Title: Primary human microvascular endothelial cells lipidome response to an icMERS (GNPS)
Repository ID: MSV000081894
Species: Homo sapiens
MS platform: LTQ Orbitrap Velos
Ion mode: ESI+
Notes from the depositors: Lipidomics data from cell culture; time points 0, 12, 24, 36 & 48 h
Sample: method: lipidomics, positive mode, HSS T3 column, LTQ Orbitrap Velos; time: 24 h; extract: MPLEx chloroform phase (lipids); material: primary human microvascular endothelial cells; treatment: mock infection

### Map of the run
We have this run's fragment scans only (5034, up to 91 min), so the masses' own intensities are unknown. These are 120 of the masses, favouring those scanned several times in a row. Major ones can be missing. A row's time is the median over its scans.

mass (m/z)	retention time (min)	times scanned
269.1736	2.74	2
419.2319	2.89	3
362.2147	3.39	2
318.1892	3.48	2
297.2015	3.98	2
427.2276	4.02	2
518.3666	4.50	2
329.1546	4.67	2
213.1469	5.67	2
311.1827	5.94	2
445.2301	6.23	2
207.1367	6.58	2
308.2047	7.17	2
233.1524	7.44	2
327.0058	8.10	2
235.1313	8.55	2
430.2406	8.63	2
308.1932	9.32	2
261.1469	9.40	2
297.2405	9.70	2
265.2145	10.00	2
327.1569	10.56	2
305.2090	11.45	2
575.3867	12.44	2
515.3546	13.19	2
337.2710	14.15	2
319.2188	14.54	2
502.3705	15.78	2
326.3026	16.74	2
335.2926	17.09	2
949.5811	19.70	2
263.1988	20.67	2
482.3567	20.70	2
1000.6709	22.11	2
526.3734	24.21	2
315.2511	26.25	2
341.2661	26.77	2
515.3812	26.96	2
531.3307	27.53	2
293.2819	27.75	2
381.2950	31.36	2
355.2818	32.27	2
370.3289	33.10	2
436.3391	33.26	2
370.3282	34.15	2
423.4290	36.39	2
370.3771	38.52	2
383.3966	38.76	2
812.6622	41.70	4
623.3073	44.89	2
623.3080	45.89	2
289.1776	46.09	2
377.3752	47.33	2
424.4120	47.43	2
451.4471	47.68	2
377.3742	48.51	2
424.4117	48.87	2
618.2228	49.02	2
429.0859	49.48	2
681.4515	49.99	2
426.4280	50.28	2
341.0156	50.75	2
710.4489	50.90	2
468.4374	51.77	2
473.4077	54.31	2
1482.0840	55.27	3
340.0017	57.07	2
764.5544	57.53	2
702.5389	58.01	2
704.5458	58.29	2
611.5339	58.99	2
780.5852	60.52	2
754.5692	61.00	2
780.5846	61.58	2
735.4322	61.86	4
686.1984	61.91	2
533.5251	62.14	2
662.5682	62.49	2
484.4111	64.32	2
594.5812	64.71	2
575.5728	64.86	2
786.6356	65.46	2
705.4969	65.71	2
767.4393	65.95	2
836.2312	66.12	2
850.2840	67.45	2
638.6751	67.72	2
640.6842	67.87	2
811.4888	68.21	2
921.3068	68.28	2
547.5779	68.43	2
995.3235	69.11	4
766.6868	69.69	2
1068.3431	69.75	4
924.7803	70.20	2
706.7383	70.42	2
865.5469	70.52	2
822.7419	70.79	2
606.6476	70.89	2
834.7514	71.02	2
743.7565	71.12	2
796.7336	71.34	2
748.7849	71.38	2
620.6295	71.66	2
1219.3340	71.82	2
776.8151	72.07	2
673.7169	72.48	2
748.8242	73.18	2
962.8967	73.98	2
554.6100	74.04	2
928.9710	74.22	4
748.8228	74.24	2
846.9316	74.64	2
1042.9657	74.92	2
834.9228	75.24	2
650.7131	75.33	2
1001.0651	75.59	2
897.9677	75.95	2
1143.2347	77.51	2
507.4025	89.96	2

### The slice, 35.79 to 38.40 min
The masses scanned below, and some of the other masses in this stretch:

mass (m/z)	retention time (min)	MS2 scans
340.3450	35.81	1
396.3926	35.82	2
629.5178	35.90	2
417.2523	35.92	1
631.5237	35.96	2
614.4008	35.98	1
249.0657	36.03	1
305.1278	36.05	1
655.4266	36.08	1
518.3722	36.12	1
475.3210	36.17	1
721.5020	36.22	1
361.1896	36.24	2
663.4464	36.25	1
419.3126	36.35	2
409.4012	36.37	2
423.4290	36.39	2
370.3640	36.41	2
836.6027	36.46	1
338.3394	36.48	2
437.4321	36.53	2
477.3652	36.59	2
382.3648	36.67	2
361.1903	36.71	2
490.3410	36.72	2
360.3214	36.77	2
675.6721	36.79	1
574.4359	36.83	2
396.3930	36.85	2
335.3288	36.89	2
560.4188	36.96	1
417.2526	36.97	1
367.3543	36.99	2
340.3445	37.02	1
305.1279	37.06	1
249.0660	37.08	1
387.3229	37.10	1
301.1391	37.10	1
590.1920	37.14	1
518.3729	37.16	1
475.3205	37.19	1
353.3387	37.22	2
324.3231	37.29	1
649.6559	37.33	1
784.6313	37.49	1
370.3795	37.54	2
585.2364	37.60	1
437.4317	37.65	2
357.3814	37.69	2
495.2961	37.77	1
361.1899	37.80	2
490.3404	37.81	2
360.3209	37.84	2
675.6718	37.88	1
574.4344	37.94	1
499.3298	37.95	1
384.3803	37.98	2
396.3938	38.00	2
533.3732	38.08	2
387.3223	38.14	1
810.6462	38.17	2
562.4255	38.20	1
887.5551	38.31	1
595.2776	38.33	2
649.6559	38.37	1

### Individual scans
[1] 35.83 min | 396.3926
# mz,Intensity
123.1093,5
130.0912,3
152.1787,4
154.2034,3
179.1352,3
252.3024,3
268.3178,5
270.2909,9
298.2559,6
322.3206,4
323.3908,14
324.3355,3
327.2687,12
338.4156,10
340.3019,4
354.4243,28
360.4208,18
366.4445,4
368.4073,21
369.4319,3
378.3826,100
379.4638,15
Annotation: Precursor loses H2O to 378.3826. Formula candidates: C24H50N3O+ 0.19.

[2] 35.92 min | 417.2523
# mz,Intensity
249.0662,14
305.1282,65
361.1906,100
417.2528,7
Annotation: C25H38O3P+; most likely C25H37O3P as [M+H]+. No structure assigned. (p = 0.90).
Fragment ions:
  249.0662 C13H14O3P+
  305.1282 C17H22O3P+
  361.1906 C21H30O3P+
  417.2528 C25H38O3P+ (precursor)
Candidates for C25H37O3P [M+H]+, with the chance of each:
  0.08 CC(C)(C)c1ccc(OP(C)(=O)Oc2ccc(C(C)(C)C)cc2C(C)(C)C)cc1 (in silico)
  0.05 Cc1ccc(OP(O)Oc2ccc(C(C)(C)C)cc2C(C)(C)C)c(C(C)(C)C)c1
  0.04 Cc1cc(C(C)(C)C)ccc1OP(O)Oc1ccc(C(C)(C)C)cc1C(C)(C)C
  0.83 not listed

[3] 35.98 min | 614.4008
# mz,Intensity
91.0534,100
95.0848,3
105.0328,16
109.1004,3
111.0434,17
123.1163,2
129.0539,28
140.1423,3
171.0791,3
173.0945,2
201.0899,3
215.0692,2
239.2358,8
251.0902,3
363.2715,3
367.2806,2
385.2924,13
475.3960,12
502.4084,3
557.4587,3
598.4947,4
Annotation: C36H56NO7+; most likely C36H52O7 as [M+NH4]+. No structure assigned. (p = 0.86).
Fragment ions:
  91.0534 C7H7+
  105.0328 C7H5O+
  111.0434 C6H7O2+
  129.0539 C6H9O3+
  239.2358 C16H31O+
  385.2924 C22H41O5+
Candidates for C36H52O7 [M+NH4]+, with the chance of each:
  0.18 CCCCCCCCCCCCCCCC(=O)OCC(O)C1OC(c2ccccc2)OC2COC(c3ccccc3)OC21
  0.10 CC(C)CCCCCCCCCCCCC(=O)OCC(O)C1OC(c2ccccc2)OC2COC(c3ccccc3)OC21
  0.72 not listed

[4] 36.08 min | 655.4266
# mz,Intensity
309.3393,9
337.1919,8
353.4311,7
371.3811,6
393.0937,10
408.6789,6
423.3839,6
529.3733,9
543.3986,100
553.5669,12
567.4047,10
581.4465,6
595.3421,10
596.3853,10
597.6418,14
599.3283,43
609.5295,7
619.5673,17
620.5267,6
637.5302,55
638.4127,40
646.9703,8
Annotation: Best ion formula, uncertain: C38H59N2O7+. Another ion of the same compound would help confirm this.

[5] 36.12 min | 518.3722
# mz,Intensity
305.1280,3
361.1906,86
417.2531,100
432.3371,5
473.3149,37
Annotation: Precursor loses C2H7N to 473.3149. Formula candidates: C31H53NO3P+ 0.25.

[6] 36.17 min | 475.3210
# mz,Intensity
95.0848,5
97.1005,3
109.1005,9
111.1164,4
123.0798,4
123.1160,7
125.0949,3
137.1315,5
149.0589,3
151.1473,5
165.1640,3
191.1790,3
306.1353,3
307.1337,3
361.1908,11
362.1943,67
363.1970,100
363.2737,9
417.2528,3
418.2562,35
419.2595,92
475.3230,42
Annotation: Precursor loses C4H8 to 419.2595. By mass alone: 123.1160 C9H15+, 109.1005 C8H13+, 95.0848 C7H11+.

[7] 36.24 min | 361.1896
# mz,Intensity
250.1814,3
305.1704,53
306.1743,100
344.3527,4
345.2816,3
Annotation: Best ion formula, uncertain: C21H30O3P+. A better scan would help confirm this.

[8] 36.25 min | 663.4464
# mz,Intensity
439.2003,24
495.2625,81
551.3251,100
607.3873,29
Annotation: [M+H]+ of C42H63O4P; probably Tris(2,4-di-tert-butylphenyl)phosphate, CC(C)(C)c1ccc(OP(=O)(Oc2ccc(C(C)(C)C)cc2C(C)(C)C)Oc2ccc(C(C)(C)C)cc2C(C)(C)C)c(C(C)(C)C)c1 or a near isomer. (p = 0.75).
Fragment ions:
  439.2003 C26H32O4P+
  495.2625 C30H40O4P+
  551.3251 C34H48O4P+
  607.3873 C38H56O4P+
Candidates for C42H63O4P [M+H]+, with the chance of each:
  0.40 Tris(2,4-di-tert-butylphenyl)phosphate, CC(C)(C)c1ccc(OP(=O)(Oc2ccc(C(C)(C)C)cc2C(C)(C)C)Oc2ccc(C(C)(C)C)cc2C(C)(C)C)c(C(C)(C)C)c1
  0.04 tris(3,5-ditert-butylphenyl) phosphate, CC(C)(C)c1cc(OP(=O)(Oc2cc(C(C)(C)C)cc(C(C)(C)C)c2)Oc2cc(C(C)(C)C)cc(C(C)(C)C)c2)cc(C(C)(C)C)c1
  0.56 not listed

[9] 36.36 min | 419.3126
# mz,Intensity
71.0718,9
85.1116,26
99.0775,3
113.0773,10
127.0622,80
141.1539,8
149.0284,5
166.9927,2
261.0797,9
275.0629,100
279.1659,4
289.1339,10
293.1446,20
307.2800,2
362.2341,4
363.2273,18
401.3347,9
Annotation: Ion formula C26H43O4+; adduct and structure open. A better scan would help confirm this. Much of the strong signal is not assigned to this ion.

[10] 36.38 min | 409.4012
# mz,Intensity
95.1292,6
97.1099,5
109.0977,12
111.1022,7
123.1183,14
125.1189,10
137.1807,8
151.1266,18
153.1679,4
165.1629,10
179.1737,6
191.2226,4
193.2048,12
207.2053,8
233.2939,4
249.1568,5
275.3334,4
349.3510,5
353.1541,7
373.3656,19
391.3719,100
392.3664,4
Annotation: Ion formula C27H53O2+; adduct and structure open. A better scan would help confirm this. Much of the strong signal is not assigned to this ion.

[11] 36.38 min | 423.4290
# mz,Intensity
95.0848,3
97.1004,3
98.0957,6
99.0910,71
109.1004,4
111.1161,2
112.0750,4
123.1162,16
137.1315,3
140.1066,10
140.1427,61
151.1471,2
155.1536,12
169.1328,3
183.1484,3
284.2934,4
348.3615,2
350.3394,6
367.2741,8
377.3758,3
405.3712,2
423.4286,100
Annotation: [M+H]+ of C27H54N2O; a weak lead is N-(2,2,6,6-tetramethylpiperidin-4-yl)octadecanamide, CCCCCCCCCCCCCCCCCC(=O)NC1CC(C)(C)NC(C)(C)C1 or something close to it. (p = 0.65).
Fragment ions:
  95.0848 C7H11+
  98.0957 C6H12N+
  99.0910 C5H11N2+
  109.1004 C8H13+
  112.0750 C6H10NO+
  123.1162 C9H15+
  140.1066 C8H14NO+
  140.1427 C9H18N+
  155.1536 C9H19N2+
  169.1328 C9H17N2O+
  183.1484 C10H19N2O+
  284.2934 C18H38NO+
  350.3394 C23H44NO+
  423.4286 C27H55N2O+ (precursor)

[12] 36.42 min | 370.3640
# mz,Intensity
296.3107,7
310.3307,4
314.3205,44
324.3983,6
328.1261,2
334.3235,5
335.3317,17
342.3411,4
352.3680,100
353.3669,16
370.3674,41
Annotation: Best ion formula, uncertain: C23H48NO2+. A better scan would help confirm this.

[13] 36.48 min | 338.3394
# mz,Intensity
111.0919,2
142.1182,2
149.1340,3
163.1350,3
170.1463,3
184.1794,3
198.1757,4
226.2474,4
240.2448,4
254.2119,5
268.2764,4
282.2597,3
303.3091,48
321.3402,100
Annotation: Ion formula C22H44NO+; adduct and structure open. A better scan would help confirm this.

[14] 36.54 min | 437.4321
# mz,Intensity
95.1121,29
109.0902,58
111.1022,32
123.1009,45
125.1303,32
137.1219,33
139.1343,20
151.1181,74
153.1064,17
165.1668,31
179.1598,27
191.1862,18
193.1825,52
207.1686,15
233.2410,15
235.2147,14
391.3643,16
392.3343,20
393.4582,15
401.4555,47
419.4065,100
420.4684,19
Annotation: Ion formula C29H57O2+; adduct and structure open. A better scan would help confirm this. Much of the strong signal is not assigned to this ion.

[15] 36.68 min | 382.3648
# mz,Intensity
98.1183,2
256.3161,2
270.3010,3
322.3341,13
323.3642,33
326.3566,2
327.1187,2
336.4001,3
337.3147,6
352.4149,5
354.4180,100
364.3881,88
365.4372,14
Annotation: Best ion formula, uncertain: C24H48NO2+. A better scan would help confirm this. Much of the strong signal is not assigned to this ion.

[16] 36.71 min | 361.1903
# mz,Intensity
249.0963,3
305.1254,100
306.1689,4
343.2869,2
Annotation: Best ion formula, uncertain: C21H30O3P+. A better scan would help confirm this. Much of the strong signal is not assigned to this ion.

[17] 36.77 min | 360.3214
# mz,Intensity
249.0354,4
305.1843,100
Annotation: Ion formula C22H43NNaO+; adduct and structure open. Another ion of the same compound would help confirm this. Much of the strong signal is not assigned to this ion.

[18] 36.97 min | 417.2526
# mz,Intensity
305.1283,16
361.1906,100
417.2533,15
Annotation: C25H38O3P+; most likely C25H37O3P as [M+H]+. No structure assigned. A better scan would help confirm this. (p = 0.83).
Fragment ions:
  305.1283 C17H22O3P+
  361.1906 C21H30O3P+
  417.2533 C25H38O3P+ (precursor)
Candidates for C25H37O3P [M+H]+, with the chance of each:
  0.06 CC(C)(C)c1ccc(OP(C)(=O)Oc2ccc(C(C)(C)C)cc2C(C)(C)C)cc1 (in silico)
  0.04 Cc1ccc(OP(O)Oc2ccc(C(C)(C)C)cc2C(C)(C)C)c(C(C)(C)C)c1
  0.03 Cc1cc(C(C)(C)C)ccc1OP(O)Oc1ccc(C(C)(C)C)cc1C(C)(C)C
  0.87 not listed

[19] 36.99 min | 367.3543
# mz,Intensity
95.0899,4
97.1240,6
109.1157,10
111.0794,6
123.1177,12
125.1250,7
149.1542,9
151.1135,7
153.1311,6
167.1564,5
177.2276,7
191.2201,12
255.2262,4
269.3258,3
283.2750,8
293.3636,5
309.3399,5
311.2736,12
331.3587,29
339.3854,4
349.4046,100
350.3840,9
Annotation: Best ion formula, uncertain: C24H47O2+. Much of the strong signal is not assigned to this ion.

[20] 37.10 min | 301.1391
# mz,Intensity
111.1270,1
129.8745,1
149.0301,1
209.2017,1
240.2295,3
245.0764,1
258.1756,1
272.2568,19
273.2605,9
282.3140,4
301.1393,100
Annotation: Best ion formula, uncertain: C16H22NaO4+.

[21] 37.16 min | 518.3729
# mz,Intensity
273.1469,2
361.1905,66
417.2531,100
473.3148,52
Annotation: Precursor loses C2H7N to 473.3148. Formula candidates: C31H53NO3P+ 0.08.

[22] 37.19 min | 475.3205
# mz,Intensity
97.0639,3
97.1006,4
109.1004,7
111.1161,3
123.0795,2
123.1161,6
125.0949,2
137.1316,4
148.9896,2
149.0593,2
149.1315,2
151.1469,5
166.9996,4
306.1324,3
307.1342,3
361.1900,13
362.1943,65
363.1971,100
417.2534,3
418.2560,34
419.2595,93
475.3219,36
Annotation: Precursor loses C4H8 to 419.2595. By mass alone: 123.1161 C9H15+, 109.1004 C8H13+.

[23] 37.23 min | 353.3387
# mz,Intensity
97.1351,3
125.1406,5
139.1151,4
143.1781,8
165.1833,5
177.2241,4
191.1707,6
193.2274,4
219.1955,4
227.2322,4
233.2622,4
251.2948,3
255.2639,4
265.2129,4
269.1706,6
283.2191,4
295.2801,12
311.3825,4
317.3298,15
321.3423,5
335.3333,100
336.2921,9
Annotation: Best ion formula, uncertain: C23H45O2+.

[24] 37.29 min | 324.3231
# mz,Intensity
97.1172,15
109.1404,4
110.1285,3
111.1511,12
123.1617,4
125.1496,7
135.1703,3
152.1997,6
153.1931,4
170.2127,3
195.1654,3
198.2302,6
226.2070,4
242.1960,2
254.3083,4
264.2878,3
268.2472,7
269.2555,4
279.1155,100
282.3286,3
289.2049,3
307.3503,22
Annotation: Best ion formula, uncertain: C21H42NO+. A better scan would help confirm this.

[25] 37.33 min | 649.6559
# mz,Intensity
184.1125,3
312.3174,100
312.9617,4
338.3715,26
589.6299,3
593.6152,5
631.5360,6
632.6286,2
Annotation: Best ion formula, uncertain: C42H85N2O2+. A better scan would help confirm this. Much of the strong signal is not assigned to this ion.

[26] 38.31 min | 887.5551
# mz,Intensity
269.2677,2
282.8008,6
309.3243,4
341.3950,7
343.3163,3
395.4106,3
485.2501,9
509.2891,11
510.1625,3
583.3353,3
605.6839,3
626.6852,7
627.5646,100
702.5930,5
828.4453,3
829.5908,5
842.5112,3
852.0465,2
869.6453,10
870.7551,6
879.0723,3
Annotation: C45H85NaO13P+; most likely C45H85O13P as [M+Na]+. No structure assigned. (p = 0.91) Class: Glycerophospholipids. A better scan would help confirm this.

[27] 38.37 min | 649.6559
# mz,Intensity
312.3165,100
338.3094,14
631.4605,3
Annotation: Best ion formula, uncertain: C42H85N2O2+. A better scan would help confirm this.

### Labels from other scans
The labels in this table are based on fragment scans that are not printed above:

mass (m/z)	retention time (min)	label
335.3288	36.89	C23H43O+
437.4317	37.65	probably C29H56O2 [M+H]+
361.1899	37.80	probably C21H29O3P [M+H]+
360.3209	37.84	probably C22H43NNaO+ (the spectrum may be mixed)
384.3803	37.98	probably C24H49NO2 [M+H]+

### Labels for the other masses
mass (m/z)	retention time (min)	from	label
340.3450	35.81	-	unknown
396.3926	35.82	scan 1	unknown
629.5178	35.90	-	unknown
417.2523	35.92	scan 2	probably C25H37O3P [M+H]+
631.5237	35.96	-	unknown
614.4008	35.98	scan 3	probably C36H52O7 [M+NH4]+
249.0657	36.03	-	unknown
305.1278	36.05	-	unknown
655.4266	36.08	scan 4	tentatively C38H59N2O7+
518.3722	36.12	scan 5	unknown
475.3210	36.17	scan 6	unknown
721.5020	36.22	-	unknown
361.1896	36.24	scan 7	tentatively C21H30O3P+
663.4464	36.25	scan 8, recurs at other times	likely Tris(2,4-di-tert-butylphenyl)phosphate or an isomer, C42H63O4P [M+H]+, usually a lab contaminant (perhaps background, or a peak's tail)
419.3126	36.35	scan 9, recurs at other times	probably C26H43O4+ (the spectrum may be mixed) (perhaps background, or a peak's tail)
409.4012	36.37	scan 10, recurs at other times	probably C27H53O2+ (the spectrum may be mixed) (perhaps background, or a peak's tail)
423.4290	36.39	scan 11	tentatively N-(2,2,6,6-tetramethylpiperidin-4-yl)octadecanamide or an isomer, C27H54N2O [M+H]+, usually a lab contaminant
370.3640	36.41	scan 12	tentatively C23H48NO2+
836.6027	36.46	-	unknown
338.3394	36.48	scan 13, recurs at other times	probably C22H44NO+ (perhaps background, or a peak's tail)
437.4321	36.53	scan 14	probably C29H57O2+ (the spectrum may be mixed)
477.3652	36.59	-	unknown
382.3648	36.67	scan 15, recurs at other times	tentatively C24H48NO2+ (the spectrum may be mixed) (perhaps background, or a peak's tail)
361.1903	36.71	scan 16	tentatively C21H30O3P+ (the spectrum may be mixed)
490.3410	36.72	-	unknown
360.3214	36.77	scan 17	probably C22H43NNaO+ (the spectrum may be mixed)
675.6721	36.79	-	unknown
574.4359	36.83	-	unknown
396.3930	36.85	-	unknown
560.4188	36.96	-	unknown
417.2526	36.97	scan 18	probably C25H37O3P [M+H]+
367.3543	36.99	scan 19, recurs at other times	tentatively C24H47O2+ (the spectrum may be mixed) (perhaps background, or a peak's tail)
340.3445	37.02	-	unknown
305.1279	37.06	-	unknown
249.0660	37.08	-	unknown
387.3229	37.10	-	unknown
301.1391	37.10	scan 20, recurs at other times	tentatively C16H22NaO4+ (perhaps background, or a peak's tail)
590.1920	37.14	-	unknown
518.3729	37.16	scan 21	unknown
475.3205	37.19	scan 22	unknown
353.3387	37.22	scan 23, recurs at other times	tentatively C23H45O2+ (perhaps background, or a peak's tail)
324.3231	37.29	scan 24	tentatively C21H42NO+
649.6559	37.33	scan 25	tentatively C42H85N2O2+ (the spectrum may be mixed)
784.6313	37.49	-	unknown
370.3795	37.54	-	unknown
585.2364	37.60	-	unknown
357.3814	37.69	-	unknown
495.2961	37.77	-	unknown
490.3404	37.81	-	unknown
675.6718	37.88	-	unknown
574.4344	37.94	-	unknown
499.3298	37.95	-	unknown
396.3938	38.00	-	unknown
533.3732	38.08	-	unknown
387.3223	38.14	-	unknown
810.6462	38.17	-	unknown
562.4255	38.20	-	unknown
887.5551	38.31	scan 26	probably C45H85O13P [M+Na]+
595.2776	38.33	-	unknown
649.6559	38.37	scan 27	tentatively C42H85N2O2+